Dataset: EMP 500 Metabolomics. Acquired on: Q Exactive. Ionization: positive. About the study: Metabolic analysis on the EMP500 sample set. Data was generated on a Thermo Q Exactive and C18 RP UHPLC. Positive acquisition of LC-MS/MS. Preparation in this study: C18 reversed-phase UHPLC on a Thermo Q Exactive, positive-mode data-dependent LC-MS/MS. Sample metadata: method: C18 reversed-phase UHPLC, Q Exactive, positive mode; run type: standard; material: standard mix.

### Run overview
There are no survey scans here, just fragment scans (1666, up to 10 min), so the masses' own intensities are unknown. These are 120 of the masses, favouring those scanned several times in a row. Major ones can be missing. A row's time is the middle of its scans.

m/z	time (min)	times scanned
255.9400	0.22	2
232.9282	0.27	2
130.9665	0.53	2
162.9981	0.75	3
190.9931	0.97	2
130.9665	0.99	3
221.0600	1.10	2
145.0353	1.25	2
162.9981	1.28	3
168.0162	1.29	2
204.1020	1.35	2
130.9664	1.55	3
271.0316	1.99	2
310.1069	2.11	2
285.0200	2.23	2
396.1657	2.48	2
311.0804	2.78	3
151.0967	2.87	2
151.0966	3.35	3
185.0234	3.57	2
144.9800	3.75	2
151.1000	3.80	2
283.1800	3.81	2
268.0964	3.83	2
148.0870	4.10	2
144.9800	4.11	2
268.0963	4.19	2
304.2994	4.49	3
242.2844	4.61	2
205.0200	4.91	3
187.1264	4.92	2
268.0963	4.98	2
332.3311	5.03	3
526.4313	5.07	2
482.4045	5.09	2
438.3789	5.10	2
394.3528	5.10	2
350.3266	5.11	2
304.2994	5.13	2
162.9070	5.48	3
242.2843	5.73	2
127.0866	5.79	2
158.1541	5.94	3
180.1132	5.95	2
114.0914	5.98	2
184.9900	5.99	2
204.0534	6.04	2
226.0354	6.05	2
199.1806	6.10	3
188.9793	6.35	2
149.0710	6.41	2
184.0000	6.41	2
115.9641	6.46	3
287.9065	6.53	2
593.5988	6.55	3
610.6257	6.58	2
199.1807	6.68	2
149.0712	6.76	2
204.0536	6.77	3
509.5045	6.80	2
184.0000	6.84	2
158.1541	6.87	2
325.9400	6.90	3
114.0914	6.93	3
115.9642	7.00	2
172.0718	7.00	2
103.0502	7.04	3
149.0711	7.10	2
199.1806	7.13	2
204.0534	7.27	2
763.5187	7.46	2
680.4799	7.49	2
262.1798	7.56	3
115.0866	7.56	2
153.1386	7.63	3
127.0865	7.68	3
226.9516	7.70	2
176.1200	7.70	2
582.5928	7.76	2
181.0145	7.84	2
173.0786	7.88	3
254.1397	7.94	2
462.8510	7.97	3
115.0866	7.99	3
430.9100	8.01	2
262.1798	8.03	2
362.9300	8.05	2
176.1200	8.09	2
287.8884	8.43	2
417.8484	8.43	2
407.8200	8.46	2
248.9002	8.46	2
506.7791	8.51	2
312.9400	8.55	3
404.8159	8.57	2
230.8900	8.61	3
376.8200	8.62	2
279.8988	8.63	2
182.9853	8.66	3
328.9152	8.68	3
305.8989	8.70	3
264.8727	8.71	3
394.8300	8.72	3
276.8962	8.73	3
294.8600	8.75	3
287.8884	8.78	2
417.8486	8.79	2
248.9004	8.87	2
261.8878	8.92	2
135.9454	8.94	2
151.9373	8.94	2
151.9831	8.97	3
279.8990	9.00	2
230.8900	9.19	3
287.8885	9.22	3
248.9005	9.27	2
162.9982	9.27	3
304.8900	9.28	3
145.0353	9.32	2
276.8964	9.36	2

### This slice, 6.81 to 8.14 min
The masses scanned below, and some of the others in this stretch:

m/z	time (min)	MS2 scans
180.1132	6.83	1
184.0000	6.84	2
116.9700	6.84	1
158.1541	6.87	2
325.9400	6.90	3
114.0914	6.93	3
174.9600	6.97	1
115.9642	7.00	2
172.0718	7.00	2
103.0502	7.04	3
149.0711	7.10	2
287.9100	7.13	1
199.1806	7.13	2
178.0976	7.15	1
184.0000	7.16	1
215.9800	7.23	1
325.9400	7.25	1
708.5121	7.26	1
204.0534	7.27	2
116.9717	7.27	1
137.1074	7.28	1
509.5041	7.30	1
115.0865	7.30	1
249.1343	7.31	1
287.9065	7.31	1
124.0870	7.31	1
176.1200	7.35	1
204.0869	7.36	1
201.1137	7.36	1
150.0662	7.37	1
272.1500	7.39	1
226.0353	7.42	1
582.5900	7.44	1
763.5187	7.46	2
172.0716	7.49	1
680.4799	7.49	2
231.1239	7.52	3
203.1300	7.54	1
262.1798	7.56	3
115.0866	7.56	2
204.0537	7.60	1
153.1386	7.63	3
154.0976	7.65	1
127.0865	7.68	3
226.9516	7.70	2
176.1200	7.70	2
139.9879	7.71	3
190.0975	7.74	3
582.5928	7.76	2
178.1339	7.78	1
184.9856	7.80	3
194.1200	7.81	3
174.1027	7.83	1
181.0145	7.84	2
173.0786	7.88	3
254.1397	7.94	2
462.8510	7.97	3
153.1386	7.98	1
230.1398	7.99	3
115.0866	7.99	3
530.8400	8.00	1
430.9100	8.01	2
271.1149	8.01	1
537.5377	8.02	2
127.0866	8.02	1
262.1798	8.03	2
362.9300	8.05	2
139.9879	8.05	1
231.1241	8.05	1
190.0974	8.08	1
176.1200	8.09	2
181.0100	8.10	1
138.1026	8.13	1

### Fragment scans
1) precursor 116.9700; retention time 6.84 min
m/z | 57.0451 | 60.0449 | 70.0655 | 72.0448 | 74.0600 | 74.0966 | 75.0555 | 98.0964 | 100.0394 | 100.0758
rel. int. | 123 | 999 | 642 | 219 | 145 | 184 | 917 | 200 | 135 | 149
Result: No formula scored well. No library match.

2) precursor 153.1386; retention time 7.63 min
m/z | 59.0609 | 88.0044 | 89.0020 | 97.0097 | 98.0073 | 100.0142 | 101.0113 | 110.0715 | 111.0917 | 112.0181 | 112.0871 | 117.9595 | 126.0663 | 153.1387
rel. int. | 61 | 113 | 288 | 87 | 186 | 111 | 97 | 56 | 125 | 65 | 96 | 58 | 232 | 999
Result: Best ion formula, uncertain: C9H17N2+. A better scan would help confirm this.

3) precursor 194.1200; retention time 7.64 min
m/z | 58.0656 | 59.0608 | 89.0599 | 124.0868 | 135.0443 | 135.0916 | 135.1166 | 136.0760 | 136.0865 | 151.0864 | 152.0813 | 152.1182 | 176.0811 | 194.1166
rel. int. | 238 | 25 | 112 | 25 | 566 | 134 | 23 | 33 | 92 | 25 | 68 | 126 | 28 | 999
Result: Likely formula C11H15NO2 ([M+H]+, ion C11H16NO2+).
Annotated peaks: m/z 194.1166 C11H16NO2+ precursor; m/z 136.0760 C8H10NO+ (C3H6O lost); m/z 135.1166 C10H15+ (CHNO2 lost); m/z 135.0443 C8H7O2+ (C3H9N lost); m/z 58.0656 C3H8N+

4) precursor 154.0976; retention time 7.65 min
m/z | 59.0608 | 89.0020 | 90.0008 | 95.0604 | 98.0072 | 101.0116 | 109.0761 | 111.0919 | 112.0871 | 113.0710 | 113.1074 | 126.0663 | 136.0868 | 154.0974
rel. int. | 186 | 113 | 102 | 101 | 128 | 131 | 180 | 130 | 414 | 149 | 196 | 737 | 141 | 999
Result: Likely formula C7H11N3O ([M+H]+, ion C7H12N3O+).
Candidates for C7H11N3O [M+H]+, with the chance of each: 0.34 N-Acetylhistamine, CC(=O)NCCc1c[nH]cn1; 0.66 other
Annotated peaks: m/z 154.0974 C7H12N3O+ precursor; m/z 136.0868 C7H10N3+ (H2O lost); m/z 126.0663 C5H8N3O+ (C2H4 lost); m/z 113.0710 C5H9N2O+ (C2H3N lost); m/z 112.0871 C5H10N3+ (C2H2O lost); m/z 111.0919 C6H11N2+ (HNCO lost); m/z 109.0761 C6H9N2+ (CH3NO lost); m/z 95.0604 C5H7N2+ (C2H5NO lost); m/z 59.0608 C2H7N2+ (C5H5NO lost)

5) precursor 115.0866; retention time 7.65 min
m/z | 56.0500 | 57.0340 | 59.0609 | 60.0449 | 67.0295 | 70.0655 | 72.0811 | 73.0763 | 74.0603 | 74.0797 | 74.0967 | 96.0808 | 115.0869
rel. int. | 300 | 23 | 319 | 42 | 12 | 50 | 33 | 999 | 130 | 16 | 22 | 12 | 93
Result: Likely formula C5H10N2O ([M+H]+, ion C5H11N2O+).
Candidates for C5H10N2O [M+H]+, with the chance of each: 0.10 N-(1-aminopropylidene)acetamide, CCC(N)=NC(C)=O; 0.05 N-ethanimidoyl-N-methylacetamide, CC(=N)N(C)C(C)=O; 0.85 other
Annotated peaks: m/z 115.0869 C5H11N2O+ precursor; m/z 74.0603 C3H8NO+ (C2H3N lost); m/z 73.0763 C3H9N2+ (C2H2O lost); m/z 70.0655 C4H8N+ (CH3NO lost); m/z 60.0449 C2H6NO+ (C3H5N lost); m/z 59.0609 C2H7N2+ (C3H4O lost); m/z 56.0500 C3H6N+ (C2H5NO lost)

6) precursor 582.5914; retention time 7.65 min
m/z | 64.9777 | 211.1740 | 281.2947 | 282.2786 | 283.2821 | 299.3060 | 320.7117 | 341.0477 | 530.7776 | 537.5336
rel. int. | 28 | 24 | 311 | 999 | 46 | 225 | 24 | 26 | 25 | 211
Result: Tentatively N-[2-(hexadecanoylamino)ethyl]octadecanamide, CCCCCCCCCCCCCCCCCC(=O)NCCNC(=O)CCCCCCCCCCCCCCC or a related isomer (C36H72N2O2, [M+NH4]+).
Candidates for C36H72N2O2 [M+NH4]+, with the chance of each: 0.38 N-[2-(hexadecanoylamino)ethyl]octadecanamide, CCCCCCCCCCCCCCCCCC(=O)NCCNC(=O)CCCCCCCCCCCCCCC; 0.62 other
Annotated peaks: m/z 537.5336 C34H69N2O2+ (C2H7N lost); m/z 299.3060 C18H39N2O+; m/z 282.2786 C18H36NO+; m/z 281.2947 C18H37N2+

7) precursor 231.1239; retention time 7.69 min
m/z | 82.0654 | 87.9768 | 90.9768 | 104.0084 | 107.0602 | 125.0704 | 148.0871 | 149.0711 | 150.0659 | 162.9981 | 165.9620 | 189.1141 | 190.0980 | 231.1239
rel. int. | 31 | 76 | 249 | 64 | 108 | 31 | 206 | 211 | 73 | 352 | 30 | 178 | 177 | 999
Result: The ion is C12H15N4O+. A better scan would help confirm this.
Annotated peaks: m/z 231.1239 C12H15N4O+ precursor; m/z 190.0980 C10H12N3O+ (C2H3N lost); m/z 189.1141 C10H13N4+ (C2H2O lost); m/z 150.0659 C7H8N3O+ (C5H7N lost); m/z 149.0711 C8H9N2O+ (C4H6N2 lost); m/z 148.0871 C8H10N3+ (C4H5NO lost); m/z 125.0704 C6H9N2O+; m/z 107.0602 C6H7N2+; m/z 82.0654 C5H8N+

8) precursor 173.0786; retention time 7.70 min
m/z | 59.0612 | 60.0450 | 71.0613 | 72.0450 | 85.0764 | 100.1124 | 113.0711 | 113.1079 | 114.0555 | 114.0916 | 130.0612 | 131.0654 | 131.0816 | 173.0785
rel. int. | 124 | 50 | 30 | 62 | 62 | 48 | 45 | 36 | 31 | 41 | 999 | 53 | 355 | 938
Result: Small ions: 131.0816 C5H11N2O2+. No formula scored well. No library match.

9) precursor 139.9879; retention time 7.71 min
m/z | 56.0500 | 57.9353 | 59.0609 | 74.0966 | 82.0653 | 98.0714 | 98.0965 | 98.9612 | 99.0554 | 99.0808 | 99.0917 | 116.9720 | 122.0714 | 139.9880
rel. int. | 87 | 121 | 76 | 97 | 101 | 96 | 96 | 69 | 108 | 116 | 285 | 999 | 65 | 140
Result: Likely nickel adduct ion: NiC4H6N2+.

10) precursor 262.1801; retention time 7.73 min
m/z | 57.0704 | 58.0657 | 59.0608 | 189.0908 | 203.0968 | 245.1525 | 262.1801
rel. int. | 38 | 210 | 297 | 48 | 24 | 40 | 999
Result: The ion is C16H24NO2+. A better scan would help confirm this.
Annotated peaks: m/z 262.1801 C16H24NO2+ precursor; m/z 245.1525 C16H21O2+ (NH3 lost); m/z 189.0908 C12H13O2+ (C4H11N lost); m/z 58.0657 C3H8N+; m/z 57.0704 C4H9+

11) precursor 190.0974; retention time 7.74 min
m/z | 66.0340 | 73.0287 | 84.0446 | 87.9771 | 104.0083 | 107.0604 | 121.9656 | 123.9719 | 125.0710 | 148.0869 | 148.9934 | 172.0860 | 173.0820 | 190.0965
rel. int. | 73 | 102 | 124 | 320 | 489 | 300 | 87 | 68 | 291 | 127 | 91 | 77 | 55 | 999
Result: Best ion formula, uncertain: C10H12N3O+.

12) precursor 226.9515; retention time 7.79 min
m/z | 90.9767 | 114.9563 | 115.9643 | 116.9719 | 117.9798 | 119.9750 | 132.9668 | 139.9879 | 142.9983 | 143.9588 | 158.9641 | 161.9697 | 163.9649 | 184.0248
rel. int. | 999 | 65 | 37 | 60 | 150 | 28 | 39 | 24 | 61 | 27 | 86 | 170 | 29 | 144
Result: Likely salt cluster ion.

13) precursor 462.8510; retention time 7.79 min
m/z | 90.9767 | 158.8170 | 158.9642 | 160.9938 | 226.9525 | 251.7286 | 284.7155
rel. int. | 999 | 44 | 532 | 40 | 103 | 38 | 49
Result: Likely salt cluster ion: C4H8O10Cl2Na6K+.

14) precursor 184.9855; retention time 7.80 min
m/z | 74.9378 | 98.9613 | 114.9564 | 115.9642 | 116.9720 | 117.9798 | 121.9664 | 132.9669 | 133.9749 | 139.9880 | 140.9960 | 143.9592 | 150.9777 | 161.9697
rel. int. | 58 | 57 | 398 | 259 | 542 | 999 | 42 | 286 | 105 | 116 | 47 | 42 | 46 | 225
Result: Likely inorganic or metal-containing ion.

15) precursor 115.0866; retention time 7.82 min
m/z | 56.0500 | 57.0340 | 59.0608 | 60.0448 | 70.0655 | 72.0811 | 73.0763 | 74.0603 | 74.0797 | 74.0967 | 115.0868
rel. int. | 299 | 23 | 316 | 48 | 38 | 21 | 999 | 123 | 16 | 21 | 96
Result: Likely formula C5H10N2O ([M+H]+, ion C5H11N2O+).
Candidates for C5H10N2O [M+H]+, with the chance of each: 0.10 N-(1-aminopropylidene)acetamide, CCC(N)=NC(C)=O; 0.05 N-ethanimidoyl-N-methylacetamide, CC(=N)N(C)C(C)=O; 0.85 other
Annotated peaks: m/z 115.0868 C5H11N2O+ precursor; m/z 74.0603 C3H8NO+ (C2H3N lost); m/z 73.0763 C3H9N2+ (C2H2O lost); m/z 60.0448 C2H6NO+ (C3H5N lost); m/z 59.0608 C2H7N2+ (C3H4O lost); m/z 56.0500 C3H6N+ (C2H5NO lost)

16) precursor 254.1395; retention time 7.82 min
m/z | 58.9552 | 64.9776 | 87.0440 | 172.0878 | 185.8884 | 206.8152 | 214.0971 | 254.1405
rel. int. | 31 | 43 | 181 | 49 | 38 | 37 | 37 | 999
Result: Small ions: 87.0440 C4H7O2+. Candidate ion formulas, none certain: C13H20NO4+, score 0.27. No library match.

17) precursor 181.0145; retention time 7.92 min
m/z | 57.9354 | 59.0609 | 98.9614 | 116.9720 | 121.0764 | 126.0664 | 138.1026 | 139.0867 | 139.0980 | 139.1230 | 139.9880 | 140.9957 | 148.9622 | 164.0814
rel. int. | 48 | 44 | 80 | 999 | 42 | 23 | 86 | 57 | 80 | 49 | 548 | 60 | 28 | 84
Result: Likely nickel adduct ion: NiC6H9N3+.

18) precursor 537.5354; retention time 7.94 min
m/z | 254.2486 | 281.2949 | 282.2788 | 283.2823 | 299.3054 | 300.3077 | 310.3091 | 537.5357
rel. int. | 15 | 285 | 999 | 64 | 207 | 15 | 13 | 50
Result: Tentatively N-[2-(hexadecanoylamino)ethyl]hexadecanamide, CCCCCCCCCCCCCCCC(=O)NCCNC(=O)CCCCCCCCCCCCCCC or a related isomer (C34H68N2O2, [M+H]+). Class: Fatty Acyls.
Annotated peaks: m/z 537.5357 C34H69N2O2+ precursor; m/z 299.3054 C18H39N2O+; m/z 282.2788 C18H36NO+; m/z 281.2949 C18H37N2+

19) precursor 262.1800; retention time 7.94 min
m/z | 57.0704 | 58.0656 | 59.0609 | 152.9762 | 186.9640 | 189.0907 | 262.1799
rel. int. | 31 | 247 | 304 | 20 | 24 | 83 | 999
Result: The ion is C16H24NO2+. A better scan would help confirm this.
Annotated peaks: m/z 262.1799 C16H24NO2+ precursor; m/z 189.0907 C12H13O2+ (C4H11N lost); m/z 58.0656 C3H8N+; m/z 57.0704 C4H9+

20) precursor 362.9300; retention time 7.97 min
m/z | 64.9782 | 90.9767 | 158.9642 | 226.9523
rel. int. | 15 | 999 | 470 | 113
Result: Likely salt cluster ion.

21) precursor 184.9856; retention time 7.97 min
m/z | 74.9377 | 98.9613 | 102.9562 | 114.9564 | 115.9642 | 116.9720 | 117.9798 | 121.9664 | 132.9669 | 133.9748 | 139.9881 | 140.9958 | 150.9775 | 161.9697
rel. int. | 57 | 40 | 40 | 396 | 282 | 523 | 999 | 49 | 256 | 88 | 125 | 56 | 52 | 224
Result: Likely inorganic or metal-containing ion.

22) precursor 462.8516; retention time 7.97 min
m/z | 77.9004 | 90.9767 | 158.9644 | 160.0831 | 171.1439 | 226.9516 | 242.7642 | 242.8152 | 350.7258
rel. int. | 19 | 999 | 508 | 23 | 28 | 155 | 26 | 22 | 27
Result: Likely salt cluster ion: C4H8O10Cl2Na6K+.

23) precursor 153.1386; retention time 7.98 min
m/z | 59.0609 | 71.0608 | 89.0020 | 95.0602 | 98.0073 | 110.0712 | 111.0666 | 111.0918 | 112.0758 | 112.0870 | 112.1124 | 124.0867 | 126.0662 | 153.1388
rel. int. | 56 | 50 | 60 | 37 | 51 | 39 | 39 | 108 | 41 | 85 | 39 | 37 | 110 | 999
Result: Best ion formula, uncertain: C9H17N2+.

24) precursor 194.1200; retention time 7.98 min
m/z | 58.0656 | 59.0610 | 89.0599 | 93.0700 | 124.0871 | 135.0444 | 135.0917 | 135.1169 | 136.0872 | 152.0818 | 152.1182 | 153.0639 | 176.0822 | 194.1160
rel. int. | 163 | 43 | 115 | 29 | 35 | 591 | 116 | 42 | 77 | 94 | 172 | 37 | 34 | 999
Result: Small ions: 89.0599 C4H9O2+, 58.0656 C3H8N+. Possible markers: 89.0599 (polyethylene glycol unit). No formula scored well. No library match.

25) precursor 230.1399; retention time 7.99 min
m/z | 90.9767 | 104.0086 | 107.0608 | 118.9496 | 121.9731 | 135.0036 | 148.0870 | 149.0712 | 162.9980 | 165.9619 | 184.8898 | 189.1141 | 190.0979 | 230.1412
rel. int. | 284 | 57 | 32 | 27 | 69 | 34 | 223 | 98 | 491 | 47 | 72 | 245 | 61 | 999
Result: Best ion formula, uncertain: C12H16N5+. A better scan would help confirm this.

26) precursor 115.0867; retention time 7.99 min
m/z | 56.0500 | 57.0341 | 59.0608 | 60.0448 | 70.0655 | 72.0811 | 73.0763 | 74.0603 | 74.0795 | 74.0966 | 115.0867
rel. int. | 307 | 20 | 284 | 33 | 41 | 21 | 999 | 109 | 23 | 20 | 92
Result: Likely formula C5H10N2O ([M+H]+, ion C5H11N2O+).
Candidates for C5H10N2O [M+H]+, with the chance of each: 0.10 N-(1-aminopropylidene)acetamide, CCC(N)=NC(C)=O; 0.05 N-ethanimidoyl-N-methylacetamide, CC(=N)N(C)C(C)=O; 0.85 other
Annotated peaks: m/z 115.0867 C5H11N2O+ precursor; m/z 74.0603 C3H8NO+ (C2H3N lost); m/z 73.0763 C3H9N2+ (C2H2O lost); m/z 70.0655 C4H8N+ (CH3NO lost); m/z 59.0608 C2H7N2+ (C3H4O lost); m/z 56.0500 C3H6N+ (C2H5NO lost)

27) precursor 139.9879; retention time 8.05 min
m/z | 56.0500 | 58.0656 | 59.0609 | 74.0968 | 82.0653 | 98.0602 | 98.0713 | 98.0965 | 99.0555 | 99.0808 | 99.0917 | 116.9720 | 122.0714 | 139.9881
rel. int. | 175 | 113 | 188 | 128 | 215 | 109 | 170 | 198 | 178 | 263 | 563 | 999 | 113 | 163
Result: No formula scored well. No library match.

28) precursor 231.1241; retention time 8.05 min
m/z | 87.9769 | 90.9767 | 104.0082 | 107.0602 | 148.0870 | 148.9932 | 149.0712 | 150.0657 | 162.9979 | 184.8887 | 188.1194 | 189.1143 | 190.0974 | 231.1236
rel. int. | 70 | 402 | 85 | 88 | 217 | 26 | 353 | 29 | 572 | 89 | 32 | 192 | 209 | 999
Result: The ion is C12H15N4O+. A better scan would help confirm this.

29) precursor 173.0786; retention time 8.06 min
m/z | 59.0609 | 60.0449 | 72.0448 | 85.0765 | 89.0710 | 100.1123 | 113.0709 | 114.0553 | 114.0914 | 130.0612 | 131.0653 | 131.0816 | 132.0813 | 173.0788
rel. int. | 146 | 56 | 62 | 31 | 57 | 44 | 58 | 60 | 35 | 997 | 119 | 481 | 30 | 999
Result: Small ions: 131.0816 C5H11N2O2+, 114.0553 C5H8NO2+, 113.0709 C5H9N2O+. No formula scored well. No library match.

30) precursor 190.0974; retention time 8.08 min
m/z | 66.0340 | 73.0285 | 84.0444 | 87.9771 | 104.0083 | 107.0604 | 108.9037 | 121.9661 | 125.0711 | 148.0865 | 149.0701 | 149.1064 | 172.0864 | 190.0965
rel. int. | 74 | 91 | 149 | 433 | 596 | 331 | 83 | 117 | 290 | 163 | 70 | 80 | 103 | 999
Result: Best ion formula, uncertain: C10H12N3O+.

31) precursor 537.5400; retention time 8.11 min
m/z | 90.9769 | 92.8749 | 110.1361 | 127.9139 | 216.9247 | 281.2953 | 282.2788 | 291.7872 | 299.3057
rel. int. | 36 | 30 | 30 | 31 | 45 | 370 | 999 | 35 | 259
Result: Likely N-[2-(hexadecanoylamino)ethyl]hexadecanamide, CCCCCCCCCCCCCCCC(=O)NCCNC(=O)CCCCCCCCCCCCCCC or a close isomer (C34H68N2O2, [M+H]+). Class: Fatty Acyls.
Annotated peaks: m/z 299.3057 C18H39N2O+; m/z 282.2788 C18H36NO+; m/z 281.2953 C18H37N2+

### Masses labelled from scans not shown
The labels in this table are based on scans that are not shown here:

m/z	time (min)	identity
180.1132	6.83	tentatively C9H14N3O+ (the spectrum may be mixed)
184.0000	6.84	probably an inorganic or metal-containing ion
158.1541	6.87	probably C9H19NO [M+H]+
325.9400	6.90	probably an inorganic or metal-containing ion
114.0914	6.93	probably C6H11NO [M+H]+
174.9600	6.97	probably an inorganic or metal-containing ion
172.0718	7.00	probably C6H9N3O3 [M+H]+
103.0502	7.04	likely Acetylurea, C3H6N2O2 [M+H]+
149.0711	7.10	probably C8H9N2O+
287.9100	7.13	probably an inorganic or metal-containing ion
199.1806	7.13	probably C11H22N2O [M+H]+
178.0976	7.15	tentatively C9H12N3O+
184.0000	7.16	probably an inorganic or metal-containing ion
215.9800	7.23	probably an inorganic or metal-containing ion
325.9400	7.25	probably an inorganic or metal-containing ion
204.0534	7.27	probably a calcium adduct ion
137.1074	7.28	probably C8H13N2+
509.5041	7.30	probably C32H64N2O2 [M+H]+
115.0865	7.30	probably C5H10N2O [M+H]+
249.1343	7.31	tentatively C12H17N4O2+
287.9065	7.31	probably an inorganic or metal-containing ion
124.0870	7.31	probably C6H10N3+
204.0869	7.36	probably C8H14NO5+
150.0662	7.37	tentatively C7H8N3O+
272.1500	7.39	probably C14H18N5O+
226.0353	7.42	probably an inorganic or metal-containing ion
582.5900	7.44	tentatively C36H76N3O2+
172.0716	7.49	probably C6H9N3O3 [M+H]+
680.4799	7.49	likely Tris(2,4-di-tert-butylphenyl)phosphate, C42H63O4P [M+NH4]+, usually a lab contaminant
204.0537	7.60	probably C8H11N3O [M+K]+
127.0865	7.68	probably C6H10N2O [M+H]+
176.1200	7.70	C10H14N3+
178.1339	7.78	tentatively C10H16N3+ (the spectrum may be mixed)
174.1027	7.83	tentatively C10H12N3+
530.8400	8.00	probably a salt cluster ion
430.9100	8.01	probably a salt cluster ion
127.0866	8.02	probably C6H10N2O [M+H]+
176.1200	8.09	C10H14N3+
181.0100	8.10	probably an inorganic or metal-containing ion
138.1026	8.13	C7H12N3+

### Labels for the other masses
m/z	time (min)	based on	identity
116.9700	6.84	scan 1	no label
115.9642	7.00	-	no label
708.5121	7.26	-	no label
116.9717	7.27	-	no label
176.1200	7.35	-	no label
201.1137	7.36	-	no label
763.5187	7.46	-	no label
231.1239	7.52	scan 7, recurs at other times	probably C12H15N4O+ (perhaps background, or a peak's tail)
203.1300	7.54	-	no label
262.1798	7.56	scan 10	probably C16H24NO2+
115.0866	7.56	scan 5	probably C5H10N2O [M+H]+
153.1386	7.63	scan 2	tentatively C9H17N2+
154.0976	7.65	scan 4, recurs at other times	probably C7H11N3O [M+H]+ (perhaps background, or a peak's tail)
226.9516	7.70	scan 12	probably a salt cluster ion
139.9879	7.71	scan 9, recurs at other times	probably a nickel adduct ion (perhaps background, or a peak's tail)
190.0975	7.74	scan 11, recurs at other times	tentatively C10H12N3O+ (perhaps background, or a peak's tail)
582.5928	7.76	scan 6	tentatively N-[2-(hexadecanoylamino)ethyl]octadecanamide or an isomer, C36H72N2O2 [M+NH4]+, usually a lab contaminant
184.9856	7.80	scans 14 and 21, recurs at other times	probably an inorganic or metal-containing ion (perhaps background, or a peak's tail)
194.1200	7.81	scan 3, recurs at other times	probably C11H15NO2 [M+H]+ (perhaps background, or a peak's tail)
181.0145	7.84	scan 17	probably a nickel adduct ion
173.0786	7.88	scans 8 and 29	no label
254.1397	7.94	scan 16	no label
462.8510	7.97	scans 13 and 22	probably a salt cluster ion
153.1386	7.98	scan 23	tentatively C9H17N2+
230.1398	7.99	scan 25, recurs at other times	tentatively C12H16N5+ (perhaps background, or a peak's tail)
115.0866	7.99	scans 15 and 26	probably C5H10N2O [M+H]+
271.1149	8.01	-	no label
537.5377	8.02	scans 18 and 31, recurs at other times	likely N-[2-(hexadecanoylamino)ethyl]hexadecanamide or an isomer, C34H68N2O2 [M+H]+, usually a lab contaminant (perhaps background, or a peak's tail)
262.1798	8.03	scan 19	probably C16H24NO2+
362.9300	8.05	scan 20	probably a salt cluster ion
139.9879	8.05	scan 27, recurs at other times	no label (perhaps background, or a peak's tail)
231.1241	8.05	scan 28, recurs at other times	probably C12H15N4O+ (perhaps background, or a peak's tail)
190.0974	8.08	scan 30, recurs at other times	tentatively C10H12N3O+ (perhaps background, or a peak's tail)